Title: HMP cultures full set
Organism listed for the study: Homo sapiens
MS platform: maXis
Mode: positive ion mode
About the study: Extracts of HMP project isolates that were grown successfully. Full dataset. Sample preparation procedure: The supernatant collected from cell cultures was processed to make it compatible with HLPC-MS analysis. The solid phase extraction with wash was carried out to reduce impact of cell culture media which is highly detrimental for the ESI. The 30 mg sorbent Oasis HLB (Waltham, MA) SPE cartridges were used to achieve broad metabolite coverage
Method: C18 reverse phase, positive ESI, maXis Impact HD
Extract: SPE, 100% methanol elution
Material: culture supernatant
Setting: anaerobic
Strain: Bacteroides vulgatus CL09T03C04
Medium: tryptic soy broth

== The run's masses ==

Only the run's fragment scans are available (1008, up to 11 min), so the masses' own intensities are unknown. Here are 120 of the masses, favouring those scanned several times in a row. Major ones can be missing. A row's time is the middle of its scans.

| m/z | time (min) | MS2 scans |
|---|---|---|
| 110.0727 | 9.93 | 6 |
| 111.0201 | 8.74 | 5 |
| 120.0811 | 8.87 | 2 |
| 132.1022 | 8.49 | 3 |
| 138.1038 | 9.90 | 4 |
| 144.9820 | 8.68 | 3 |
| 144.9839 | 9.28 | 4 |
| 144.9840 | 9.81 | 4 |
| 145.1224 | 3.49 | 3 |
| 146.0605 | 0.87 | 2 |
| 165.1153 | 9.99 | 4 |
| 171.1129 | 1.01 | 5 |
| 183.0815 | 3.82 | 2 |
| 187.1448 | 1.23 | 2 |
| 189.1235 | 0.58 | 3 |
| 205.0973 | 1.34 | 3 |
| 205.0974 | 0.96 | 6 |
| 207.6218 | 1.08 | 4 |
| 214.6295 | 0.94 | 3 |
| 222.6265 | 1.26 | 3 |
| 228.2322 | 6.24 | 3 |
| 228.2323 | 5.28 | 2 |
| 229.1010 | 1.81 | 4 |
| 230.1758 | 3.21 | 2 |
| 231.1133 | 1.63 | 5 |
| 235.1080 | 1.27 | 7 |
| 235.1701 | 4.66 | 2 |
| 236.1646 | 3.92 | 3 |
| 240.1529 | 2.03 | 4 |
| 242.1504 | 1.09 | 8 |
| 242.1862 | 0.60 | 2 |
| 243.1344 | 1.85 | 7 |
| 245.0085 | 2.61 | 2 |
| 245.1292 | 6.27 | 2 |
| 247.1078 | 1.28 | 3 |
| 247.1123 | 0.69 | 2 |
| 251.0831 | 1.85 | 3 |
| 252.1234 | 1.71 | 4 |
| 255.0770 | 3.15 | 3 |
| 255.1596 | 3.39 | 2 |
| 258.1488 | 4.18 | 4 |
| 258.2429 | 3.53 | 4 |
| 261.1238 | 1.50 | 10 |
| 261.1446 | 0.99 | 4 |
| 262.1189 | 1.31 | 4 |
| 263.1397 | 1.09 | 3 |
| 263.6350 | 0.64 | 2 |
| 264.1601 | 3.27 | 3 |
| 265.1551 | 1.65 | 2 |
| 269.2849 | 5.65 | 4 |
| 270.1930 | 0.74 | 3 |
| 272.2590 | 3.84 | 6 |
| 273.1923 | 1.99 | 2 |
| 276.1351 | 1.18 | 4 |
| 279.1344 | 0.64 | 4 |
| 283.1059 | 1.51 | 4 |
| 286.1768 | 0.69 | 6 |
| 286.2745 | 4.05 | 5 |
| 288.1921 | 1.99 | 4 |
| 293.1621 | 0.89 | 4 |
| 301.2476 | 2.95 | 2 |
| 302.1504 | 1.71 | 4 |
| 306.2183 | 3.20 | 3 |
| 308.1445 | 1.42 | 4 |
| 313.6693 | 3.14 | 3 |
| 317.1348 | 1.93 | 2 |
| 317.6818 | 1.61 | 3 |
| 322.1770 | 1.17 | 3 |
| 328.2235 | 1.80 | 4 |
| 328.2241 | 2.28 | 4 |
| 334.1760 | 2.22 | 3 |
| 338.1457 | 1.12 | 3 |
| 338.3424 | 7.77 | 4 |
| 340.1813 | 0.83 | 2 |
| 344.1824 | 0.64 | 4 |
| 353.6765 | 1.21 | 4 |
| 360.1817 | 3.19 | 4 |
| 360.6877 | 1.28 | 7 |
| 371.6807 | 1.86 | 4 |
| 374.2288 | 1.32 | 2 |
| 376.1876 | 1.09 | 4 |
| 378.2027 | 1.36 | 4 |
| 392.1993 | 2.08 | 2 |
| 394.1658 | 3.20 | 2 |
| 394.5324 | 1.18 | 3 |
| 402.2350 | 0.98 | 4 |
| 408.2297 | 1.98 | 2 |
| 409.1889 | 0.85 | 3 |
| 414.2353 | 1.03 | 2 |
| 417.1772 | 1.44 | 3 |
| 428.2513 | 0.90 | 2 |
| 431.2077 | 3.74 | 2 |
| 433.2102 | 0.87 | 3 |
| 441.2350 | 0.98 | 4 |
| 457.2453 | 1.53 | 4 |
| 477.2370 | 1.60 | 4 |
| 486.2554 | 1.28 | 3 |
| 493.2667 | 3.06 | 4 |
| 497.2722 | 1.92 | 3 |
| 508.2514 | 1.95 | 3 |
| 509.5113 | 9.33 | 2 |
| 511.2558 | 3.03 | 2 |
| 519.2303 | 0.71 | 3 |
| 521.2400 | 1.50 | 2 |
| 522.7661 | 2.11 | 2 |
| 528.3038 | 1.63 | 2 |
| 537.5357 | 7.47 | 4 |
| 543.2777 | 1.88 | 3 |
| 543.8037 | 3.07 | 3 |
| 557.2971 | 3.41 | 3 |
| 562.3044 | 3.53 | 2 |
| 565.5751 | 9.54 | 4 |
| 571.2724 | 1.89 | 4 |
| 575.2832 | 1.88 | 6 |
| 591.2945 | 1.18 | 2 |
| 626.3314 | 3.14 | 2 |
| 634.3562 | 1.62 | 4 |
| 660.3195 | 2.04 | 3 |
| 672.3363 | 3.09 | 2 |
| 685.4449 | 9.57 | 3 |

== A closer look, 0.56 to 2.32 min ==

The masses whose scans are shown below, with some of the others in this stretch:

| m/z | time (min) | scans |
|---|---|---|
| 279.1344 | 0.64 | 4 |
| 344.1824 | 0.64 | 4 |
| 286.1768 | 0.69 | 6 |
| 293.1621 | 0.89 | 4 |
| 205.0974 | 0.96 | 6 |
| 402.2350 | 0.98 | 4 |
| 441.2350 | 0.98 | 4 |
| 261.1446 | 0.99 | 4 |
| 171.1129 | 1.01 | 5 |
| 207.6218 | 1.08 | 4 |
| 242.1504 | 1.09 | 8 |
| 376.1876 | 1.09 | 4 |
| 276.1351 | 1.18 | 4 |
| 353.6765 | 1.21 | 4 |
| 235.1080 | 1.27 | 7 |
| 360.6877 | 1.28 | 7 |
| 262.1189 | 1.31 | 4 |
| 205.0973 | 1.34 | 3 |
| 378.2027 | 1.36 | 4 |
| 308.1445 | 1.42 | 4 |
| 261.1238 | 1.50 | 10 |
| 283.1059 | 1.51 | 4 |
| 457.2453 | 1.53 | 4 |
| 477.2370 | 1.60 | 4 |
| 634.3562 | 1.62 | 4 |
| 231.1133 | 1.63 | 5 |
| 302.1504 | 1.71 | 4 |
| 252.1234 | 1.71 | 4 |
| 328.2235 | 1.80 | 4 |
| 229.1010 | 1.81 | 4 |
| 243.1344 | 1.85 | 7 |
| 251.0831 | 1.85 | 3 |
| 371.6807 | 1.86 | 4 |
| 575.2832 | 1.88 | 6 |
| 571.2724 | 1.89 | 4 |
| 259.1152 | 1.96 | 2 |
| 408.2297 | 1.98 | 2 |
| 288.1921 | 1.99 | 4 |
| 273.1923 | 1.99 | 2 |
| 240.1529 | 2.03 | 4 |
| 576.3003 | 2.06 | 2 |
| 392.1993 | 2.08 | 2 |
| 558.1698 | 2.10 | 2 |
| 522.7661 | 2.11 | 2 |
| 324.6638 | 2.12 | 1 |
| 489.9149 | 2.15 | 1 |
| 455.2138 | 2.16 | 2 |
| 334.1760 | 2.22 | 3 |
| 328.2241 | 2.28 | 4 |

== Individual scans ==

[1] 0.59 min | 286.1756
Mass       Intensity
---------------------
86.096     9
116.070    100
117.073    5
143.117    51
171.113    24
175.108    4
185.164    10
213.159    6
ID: Level 3: related to the [M+H]+ ion of Valylproline, CC(C)C(N)C(=O)N1CCCC1C(=O)O, with +C3H5NO (+71.0371 Da). Ion C13H24N3O4+, neutral C13H23N3O4. Treat the relationship as a lead only.
Peak formulas, by exact mass: 86.096 C5H12N+ | 116.070 C5H10NO2+ | 143.117 C7H15N2O+

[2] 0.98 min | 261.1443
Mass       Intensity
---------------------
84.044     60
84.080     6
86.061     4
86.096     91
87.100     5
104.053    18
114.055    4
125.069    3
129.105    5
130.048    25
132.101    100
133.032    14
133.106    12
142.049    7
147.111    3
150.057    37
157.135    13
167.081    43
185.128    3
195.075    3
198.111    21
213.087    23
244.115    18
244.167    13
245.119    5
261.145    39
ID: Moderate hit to gamma-Glutamylleucine, CC(C)CC(N=C(O)CCC(N)C(=O)O)C(=O)O; C11H20N2O5 as [M+H]+. The formula is firmer than the structure. Compound class: Organic acids and derivatives > Carboxylic acids and derivatives.
Peak formulas, by exact mass: 84.044 C4H6NO+ | 86.061 C4H8NO+ | 86.096 C5H12N+ | 132.101 C6H14NO2+ | 142.049 C6H8NO3+ | 198.111 C10H16NO3+ | 261.145 C11H21N2O5+ (precursor)

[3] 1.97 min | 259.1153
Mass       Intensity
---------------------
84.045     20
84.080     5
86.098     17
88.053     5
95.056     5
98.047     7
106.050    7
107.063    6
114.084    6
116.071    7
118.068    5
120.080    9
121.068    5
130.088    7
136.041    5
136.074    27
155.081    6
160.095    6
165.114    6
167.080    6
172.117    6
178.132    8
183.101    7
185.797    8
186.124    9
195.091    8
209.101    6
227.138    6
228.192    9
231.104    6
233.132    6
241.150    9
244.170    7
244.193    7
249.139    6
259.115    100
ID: Small ions: 116.071 C5H10NO2+, 106.050 C3H8NO3+, 84.080 C5H10N+, 84.045 C4H6NO+. Often a marker: 84.080 (lysine or pipecolate immonium), 84.045 (glutamate or glutamine fragment); isomers are possible.

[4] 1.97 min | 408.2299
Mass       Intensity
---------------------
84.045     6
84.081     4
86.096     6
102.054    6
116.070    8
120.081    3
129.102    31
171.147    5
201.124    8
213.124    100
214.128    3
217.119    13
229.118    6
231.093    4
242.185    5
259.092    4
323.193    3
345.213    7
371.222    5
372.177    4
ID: Small ions: 116.070 C5H10NO2+, 102.054 C4H8NO2+, 86.096 C5H12N+, 84.045 C4H6NO+.

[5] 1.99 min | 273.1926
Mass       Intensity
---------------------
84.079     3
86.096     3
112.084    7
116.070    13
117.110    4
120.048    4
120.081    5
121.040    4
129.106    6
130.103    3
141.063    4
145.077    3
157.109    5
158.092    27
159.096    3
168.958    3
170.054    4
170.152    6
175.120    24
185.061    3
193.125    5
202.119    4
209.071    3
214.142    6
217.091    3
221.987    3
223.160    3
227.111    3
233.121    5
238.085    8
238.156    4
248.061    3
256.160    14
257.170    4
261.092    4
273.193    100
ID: Likely formula C12H24N4O3 ([M+H]+, ion C12H25N4O3+).

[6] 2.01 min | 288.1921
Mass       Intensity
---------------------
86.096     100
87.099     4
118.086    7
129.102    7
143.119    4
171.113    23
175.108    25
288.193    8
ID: Tentatively Ile-Gly-Val, CCC(C)C(N)C(=O)NCC(=O)NC(C(=O)O)C(C)C or a related isomer (C13H25N3O4, [M+H]+). Class: Polypeptides.
Peak formulas, by exact mass: 86.096 C5H12N+ | 118.086 C5H12NO2+ | 129.102 C6H13N2O+ | 143.119 C7H15N2O+ | 171.113 C8H15N2O2+ | 175.108 C7H15N2O3+ | 288.193 C13H26N3O4+ (precursor)

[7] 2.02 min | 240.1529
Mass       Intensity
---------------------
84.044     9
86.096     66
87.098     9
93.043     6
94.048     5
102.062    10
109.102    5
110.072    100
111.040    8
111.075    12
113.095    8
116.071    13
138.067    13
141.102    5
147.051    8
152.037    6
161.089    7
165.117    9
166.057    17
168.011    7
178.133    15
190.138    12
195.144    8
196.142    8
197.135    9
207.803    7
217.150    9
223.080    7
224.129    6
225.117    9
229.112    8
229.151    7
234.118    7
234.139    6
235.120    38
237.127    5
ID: Small ions: 86.096 C5H12N+. Often a marker: 86.096 (leucine or isoleucine immonium); isomers are possible.

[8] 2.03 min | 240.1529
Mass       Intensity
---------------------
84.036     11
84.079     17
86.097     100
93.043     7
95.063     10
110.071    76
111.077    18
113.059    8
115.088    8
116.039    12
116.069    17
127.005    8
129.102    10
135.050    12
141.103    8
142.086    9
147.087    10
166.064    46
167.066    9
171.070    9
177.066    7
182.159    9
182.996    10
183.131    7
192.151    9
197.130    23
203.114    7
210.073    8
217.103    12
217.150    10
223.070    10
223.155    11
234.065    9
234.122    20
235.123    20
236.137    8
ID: Small ions: 86.097 C5H12N+. Often a marker: 86.097 (leucine or isoleucine immonium); isomers are possible.

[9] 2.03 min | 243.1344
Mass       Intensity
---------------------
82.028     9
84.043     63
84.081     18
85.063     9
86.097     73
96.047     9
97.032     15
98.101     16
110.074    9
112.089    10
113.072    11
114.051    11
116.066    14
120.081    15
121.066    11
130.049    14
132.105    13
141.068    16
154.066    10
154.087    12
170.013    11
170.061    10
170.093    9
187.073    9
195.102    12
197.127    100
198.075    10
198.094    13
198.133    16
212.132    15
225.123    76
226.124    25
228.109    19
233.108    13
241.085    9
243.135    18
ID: Likely formula C11H18N2O4 ([M+H]+, ion C11H19N2O4+). Class: Carboxylic acids and derivatives.
Peak formulas, by exact mass: 82.028 C4H4NO+ | 84.043 C4H6NO+ | 84.081 C5H10N+ | 86.097 C5H12N+ | 120.081 C8H10N+ | 130.049 C5H8NO3+ | 154.087 C8H12NO2+ | 197.127 C10H17N2O2+ | 198.075 C9H12NO4+ | 225.123 C11H17N2O3+ | 228.109 C10H16N2O4+• | 243.135 C11H19N2O4+ (precursor)
Possible structures for C11H18N2O4 [M+H]+ (probability): 36% Pyroglutamylleucine, CC(C)CC(NC(=O)C1CCC(=O)N1)C(=O)O | 10% PyroglutamylIsoleucine, CCC(C)C(NC(=O)C1CCC(=O)N1)C(=O)O | 6% 2-[(5-oxopyrrolidine-2-carbonyl)amino]hexanoic acid, CCCCC(NC(=O)C1CCC(=O)N1)C(=O)O | 48% none of these

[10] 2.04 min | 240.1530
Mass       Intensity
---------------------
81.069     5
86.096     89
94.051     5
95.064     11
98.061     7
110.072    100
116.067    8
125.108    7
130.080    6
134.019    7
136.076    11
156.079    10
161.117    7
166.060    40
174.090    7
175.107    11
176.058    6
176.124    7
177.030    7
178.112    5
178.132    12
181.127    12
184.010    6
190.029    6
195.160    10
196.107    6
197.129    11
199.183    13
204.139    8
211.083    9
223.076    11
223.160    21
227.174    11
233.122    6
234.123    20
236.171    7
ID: Small ions: 125.108 C7H13N2+, 86.096 C5H12N+. Often a marker: 86.096 (leucine or isoleucine immonium); isomers are possible.

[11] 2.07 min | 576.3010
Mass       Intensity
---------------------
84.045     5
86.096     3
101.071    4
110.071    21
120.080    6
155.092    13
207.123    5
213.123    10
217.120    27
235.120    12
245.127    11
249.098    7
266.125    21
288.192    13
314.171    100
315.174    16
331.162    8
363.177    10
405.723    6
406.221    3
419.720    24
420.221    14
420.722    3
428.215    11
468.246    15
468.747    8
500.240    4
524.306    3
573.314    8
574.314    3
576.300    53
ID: Likely formula C28H41N5O8 ([M+H]+, ion C28H42N5O8+). A better scan would help confirm this.
Peak formulas, by exact mass: 84.045 C4H6NO+ | 110.071 C5H8N3+ | 120.080 C8H10N+ | 155.092 C6H11N4O+ | 213.123 C10H17N2O3+ | 217.120 C12H15N3O+• | 245.127 C14H17N2O2+ | 249.098 C11H13N4O3+ | 420.221 C20H30N5O5+ | 500.240 C26H34N3O7+ | 576.300 C28H42N5O8+ (precursor)

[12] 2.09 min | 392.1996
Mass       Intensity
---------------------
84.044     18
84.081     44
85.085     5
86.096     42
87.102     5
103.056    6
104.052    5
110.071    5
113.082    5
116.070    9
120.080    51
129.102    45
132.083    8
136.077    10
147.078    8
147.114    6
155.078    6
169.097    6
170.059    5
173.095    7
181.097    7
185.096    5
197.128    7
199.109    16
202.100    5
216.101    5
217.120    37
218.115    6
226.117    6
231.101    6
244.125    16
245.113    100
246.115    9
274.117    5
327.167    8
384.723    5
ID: Small ions: 120.080 C8H10N+, 116.070 C5H10NO2+, 86.096 C5H12N+, 84.081 C5H10N+, 84.044 C4H6NO+. Often a marker: 120.080 (phenylalanine immonium), 86.096 (leucine or isoleucine immonium), 84.081 (lysine or pipecolate immonium); isomers are possible. Candidate ion formulas, none certain: C20H30N3O3S+, score 0.17.

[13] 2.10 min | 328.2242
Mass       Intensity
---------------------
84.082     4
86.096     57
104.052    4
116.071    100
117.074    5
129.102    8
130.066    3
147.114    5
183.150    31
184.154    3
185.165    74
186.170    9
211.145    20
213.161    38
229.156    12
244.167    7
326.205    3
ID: Likely formula C16H29N3O4 ([M+H]+, ion C16H30N3O4+). Class: Carboxylic acids and derivatives.
Peak formulas, by exact mass: 86.096 C5H12N+ | 116.071 C5H10NO2+ | 129.102 C6H13N2O+ | 185.165 C10H21N2O+ | 229.156 C14H19N3+•
Possible structures for C16H29N3O4 [M+H]+ (probability): 10% Ile-Val-Pro, CCC(C)C(N)C(=O)NC(C(=O)N1CCCC1C(=O)O)C(C)C | 8% Val-Ile-Pro, CCC(C)C(NC(=O)C(N)C(C)C)C(=O)N1CCCC1C(=O)O | 6% Leu-Val-Pro, CC(C)CC(N)C(=O)NC(C(=O)N1CCCC1C(=O)O)C(C)C | 4% Val-Leu-Pro, CC(C)CC(NC(=O)C(N)C(C)C)C(=O)N1CCCC1C(=O)O | 72% none of these

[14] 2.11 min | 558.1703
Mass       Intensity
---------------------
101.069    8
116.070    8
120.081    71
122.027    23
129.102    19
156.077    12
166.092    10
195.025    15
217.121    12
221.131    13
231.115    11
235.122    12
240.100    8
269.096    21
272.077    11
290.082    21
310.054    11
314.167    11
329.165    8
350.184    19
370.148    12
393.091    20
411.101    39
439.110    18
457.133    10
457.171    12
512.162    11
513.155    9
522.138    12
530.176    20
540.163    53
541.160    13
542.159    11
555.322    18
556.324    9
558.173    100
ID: Mass differences fit CO to 530.176, CH2O2 to 512.162. Small ions: 120.081 C8H10N+, 116.070 C5H10NO2+. Often a marker: 120.081 (phenylalanine immonium); isomers are possible. Candidate ion formulas, none certain: C26H28N3O11+, score 0.25.

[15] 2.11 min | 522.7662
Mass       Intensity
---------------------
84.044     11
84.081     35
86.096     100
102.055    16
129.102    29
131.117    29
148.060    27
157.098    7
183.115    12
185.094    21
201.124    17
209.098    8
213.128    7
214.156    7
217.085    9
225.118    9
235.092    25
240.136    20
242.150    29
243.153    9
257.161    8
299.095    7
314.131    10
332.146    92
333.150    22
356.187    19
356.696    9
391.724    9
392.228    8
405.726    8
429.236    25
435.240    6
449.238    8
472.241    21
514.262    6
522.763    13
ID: Small ions: 129.102 C6H13N2O+, 102.055 C4H8NO2+, 86.096 C5H12N+, 84.081 C5H10N+. Often a marker: 86.096 (leucine or isoleucine immonium), 84.081 (lysine or pipecolate immonium); isomers are possible.

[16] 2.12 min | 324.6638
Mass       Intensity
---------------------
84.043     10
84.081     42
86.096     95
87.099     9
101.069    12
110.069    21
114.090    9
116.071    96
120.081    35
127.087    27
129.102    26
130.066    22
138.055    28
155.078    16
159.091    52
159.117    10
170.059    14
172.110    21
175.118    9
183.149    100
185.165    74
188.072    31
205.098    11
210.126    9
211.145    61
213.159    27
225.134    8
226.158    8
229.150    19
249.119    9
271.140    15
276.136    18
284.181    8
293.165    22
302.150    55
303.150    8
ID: Small ions: 120.081 C8H10N+, 116.071 C5H10NO2+, 86.096 C5H12N+, 84.081 C5H10N+. Often a marker: 120.081 (phenylalanine immonium), 86.096 (leucine or isoleucine immonium), 84.081 (lysine or pipecolate immonium); isomers are possible.

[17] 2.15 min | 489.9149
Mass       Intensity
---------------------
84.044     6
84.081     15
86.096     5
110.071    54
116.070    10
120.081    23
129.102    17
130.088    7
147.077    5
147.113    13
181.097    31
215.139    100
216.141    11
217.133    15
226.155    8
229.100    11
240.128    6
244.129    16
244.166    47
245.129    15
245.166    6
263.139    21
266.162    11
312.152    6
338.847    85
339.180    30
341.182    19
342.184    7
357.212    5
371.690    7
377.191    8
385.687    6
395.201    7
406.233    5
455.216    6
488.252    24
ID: Small ions: 120.081 C8H10N+, 116.070 C5H10NO2+, 84.081 C5H10N+, 84.044 C4H6NO+. Often a marker: 120.081 (phenylalanine immonium), 84.081 (lysine or pipecolate immonium); isomers are possible.

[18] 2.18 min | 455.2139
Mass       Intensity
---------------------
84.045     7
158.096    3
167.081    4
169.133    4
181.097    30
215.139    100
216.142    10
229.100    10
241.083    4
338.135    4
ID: Likely formula C20H30N4O8 ([M+H]+, ion C20H31N4O8+).
Peak formulas, by exact mass: 84.045 C4H6NO+ | 181.097 C9H13N2O2+ | 215.139 C10H19N2O3+ | 229.100 C18H13+
Possible structures for C20H30N4O8 [M+H]+ (probability): 21% CC(C)C(NC(=O)C1CCCN1C(=O)C(CCC(=O)O)NC(=O)C1CCC(=O)N1)C(=O)O (in silico) | 79% none of these

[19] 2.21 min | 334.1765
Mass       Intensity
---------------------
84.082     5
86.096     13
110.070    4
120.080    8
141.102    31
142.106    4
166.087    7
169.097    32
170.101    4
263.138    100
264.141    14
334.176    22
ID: Likely Ala-Pro-Phe, CC(N)C(=O)N1CCCC1C(=O)NC(Cc1ccccc1)C(=O)O or a close isomer (C17H23N3O4, [M+H]+). Class: Polypeptides.
Peak formulas, by exact mass: 84.082 C5H10N+ | 86.096 C5H12N+ | 110.070 C5H8N3+ | 120.080 C8H10N+ | 141.102 C7H13N2O+ | 166.087 C9H12NO2+ | 169.097 C8H13N2O2+ | 263.138 C14H19N2O3+ | 334.176 C17H24N3O4+ (precursor)

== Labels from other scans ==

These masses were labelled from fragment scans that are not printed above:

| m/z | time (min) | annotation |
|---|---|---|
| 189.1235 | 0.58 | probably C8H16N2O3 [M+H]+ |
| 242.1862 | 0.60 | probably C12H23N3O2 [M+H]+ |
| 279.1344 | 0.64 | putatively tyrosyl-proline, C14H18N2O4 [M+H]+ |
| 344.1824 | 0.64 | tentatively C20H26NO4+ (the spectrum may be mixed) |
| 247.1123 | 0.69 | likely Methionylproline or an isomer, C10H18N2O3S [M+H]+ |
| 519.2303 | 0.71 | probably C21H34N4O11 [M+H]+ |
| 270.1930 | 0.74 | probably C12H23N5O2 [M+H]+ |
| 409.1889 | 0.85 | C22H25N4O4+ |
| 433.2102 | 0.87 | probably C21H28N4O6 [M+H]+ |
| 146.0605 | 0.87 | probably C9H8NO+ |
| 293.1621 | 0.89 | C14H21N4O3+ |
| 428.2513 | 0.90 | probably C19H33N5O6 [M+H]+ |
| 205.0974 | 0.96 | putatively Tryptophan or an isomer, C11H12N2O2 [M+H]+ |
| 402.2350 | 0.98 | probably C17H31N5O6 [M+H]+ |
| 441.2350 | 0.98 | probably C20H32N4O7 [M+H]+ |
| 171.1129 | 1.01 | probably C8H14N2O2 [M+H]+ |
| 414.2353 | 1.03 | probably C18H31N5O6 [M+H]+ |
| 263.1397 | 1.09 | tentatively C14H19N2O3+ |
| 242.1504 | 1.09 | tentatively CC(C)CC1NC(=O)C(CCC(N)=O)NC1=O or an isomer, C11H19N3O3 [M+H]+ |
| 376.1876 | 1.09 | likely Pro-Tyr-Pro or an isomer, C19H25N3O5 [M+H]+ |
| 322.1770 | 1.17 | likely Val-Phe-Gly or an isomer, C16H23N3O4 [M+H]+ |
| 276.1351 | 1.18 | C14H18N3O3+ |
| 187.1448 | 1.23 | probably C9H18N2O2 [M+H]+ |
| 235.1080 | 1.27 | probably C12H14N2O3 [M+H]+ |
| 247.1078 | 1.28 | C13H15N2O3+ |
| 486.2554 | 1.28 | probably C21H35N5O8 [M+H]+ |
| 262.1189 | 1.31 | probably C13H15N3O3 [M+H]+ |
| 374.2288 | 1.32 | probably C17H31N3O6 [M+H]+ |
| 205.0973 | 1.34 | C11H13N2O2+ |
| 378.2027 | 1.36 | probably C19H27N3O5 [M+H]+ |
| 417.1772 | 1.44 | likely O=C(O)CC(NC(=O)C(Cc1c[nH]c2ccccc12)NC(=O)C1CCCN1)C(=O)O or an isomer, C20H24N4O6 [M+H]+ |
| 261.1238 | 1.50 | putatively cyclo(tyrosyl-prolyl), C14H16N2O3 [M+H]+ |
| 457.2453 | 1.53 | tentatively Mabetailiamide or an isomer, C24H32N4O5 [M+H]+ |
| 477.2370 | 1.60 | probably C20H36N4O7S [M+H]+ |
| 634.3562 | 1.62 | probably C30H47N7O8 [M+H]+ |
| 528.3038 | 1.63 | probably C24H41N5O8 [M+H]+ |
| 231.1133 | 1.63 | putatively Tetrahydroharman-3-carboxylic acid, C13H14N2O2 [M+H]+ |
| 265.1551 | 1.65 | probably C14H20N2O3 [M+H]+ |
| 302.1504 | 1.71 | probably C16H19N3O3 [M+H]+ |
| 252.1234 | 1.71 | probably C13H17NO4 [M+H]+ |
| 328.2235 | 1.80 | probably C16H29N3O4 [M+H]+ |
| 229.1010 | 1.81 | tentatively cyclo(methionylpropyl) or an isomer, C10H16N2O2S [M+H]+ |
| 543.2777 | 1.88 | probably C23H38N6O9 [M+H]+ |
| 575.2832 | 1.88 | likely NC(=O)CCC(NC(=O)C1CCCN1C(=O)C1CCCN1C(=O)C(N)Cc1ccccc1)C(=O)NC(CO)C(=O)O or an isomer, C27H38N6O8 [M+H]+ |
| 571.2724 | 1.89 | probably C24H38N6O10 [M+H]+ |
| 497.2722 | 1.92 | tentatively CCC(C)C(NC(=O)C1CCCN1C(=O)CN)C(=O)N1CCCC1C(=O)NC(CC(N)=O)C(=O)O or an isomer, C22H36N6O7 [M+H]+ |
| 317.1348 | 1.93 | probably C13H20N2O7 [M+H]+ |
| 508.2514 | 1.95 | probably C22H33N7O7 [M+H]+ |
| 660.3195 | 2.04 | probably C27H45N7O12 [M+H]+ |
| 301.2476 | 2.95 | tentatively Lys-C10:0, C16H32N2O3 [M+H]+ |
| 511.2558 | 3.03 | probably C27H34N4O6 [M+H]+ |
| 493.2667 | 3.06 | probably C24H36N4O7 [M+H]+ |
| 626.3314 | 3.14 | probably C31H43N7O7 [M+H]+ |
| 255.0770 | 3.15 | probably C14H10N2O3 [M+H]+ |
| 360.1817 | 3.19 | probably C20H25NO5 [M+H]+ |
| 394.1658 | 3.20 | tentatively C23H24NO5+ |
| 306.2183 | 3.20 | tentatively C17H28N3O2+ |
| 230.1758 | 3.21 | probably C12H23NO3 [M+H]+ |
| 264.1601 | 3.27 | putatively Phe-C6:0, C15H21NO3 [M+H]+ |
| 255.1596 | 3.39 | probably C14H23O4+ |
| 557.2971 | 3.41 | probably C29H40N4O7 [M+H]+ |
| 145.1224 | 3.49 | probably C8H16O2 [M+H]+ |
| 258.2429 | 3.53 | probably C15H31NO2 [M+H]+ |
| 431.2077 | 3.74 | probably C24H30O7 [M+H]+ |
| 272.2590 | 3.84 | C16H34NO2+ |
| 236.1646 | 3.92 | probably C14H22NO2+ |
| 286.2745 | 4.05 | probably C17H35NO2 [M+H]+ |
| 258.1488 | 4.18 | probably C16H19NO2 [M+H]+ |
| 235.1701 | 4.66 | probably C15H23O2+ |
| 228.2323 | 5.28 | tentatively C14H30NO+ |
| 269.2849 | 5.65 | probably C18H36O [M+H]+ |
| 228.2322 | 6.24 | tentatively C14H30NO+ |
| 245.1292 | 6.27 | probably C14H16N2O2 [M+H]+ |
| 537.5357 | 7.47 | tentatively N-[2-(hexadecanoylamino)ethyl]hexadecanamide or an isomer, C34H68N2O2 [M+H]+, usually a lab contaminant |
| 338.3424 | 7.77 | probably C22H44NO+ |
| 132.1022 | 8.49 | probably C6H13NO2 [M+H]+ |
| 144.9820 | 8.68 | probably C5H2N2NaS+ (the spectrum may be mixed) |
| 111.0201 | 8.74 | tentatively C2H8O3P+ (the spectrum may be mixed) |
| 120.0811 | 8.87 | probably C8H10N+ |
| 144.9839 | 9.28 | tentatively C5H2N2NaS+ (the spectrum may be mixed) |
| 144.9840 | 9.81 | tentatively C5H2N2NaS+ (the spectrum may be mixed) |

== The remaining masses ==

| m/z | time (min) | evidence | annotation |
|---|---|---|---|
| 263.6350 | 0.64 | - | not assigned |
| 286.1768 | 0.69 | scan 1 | probably C13H23N3O4 [M+H]+ |
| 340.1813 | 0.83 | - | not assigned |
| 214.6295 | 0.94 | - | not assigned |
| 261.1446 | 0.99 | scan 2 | tentatively gamma-Glutamylleucine or an isomer, C11H20N2O5 [M+H]+ |
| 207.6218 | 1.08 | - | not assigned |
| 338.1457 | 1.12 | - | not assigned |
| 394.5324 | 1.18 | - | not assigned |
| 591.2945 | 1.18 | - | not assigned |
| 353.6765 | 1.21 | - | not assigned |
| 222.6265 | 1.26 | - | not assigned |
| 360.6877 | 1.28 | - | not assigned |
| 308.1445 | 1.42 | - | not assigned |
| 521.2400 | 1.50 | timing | probably [2M+H]+ of the molecule that gives 261.1238 (putatively cyclo(tyrosyl-prolyl)) |
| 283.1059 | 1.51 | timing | probably [M+Na]+ of the molecule that gives 261.1238 (putatively cyclo(tyrosyl-prolyl)) |
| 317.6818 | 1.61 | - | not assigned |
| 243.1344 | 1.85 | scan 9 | probably C11H18N2O4 [M+H]+ |
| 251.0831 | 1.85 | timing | probably [M+Na]+ of the molecule that gives 229.1010 (tentatively cyclo(methionylpropyl) or an isomer) |
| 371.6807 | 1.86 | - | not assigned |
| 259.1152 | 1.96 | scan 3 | not assigned |
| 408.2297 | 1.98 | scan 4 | not assigned |
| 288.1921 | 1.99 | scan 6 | tentatively Ile-Gly-Val or an isomer, C13H25N3O4 [M+H]+ |
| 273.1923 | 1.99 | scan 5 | probably C12H24N4O3 [M+H]+ |
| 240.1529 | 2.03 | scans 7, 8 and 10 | not assigned |
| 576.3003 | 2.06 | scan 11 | probably C28H41N5O8 [M+H]+ |
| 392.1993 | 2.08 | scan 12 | not assigned |
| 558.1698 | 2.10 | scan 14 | not assigned |
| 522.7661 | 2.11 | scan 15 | not assigned |
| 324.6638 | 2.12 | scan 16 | not assigned |
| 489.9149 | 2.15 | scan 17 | not assigned |
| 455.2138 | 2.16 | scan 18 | probably C20H30N4O8 [M+H]+ |
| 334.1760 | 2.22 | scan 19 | likely Ala-Pro-Phe or an isomer, C17H23N3O4 [M+H]+ |
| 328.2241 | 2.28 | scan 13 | probably C16H29N3O4 [M+H]+ |
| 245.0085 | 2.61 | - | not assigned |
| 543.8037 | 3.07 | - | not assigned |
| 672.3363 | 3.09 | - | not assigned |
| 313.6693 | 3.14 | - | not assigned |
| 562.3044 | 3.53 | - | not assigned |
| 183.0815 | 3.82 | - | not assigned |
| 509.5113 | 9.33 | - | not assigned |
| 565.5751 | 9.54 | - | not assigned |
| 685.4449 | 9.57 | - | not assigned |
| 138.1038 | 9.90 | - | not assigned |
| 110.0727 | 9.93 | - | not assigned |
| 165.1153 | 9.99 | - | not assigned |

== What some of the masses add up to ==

- At 1.50 min, 3 masses probably come from one molecule, putatively cyclo(tyrosyl-prolyl) (C14H16N2O3): 261.1238 [M+H]+, 283.1059 [M+Na]+ and 521.2400 [2M+H]+.
- At 1.81 min, 2 masses probably come from one molecule, tentatively cyclo(methionylpropyl) or an isomer (C10H16N2O2S): 229.1010 [M+H]+ and 251.0831 [M+Na]+.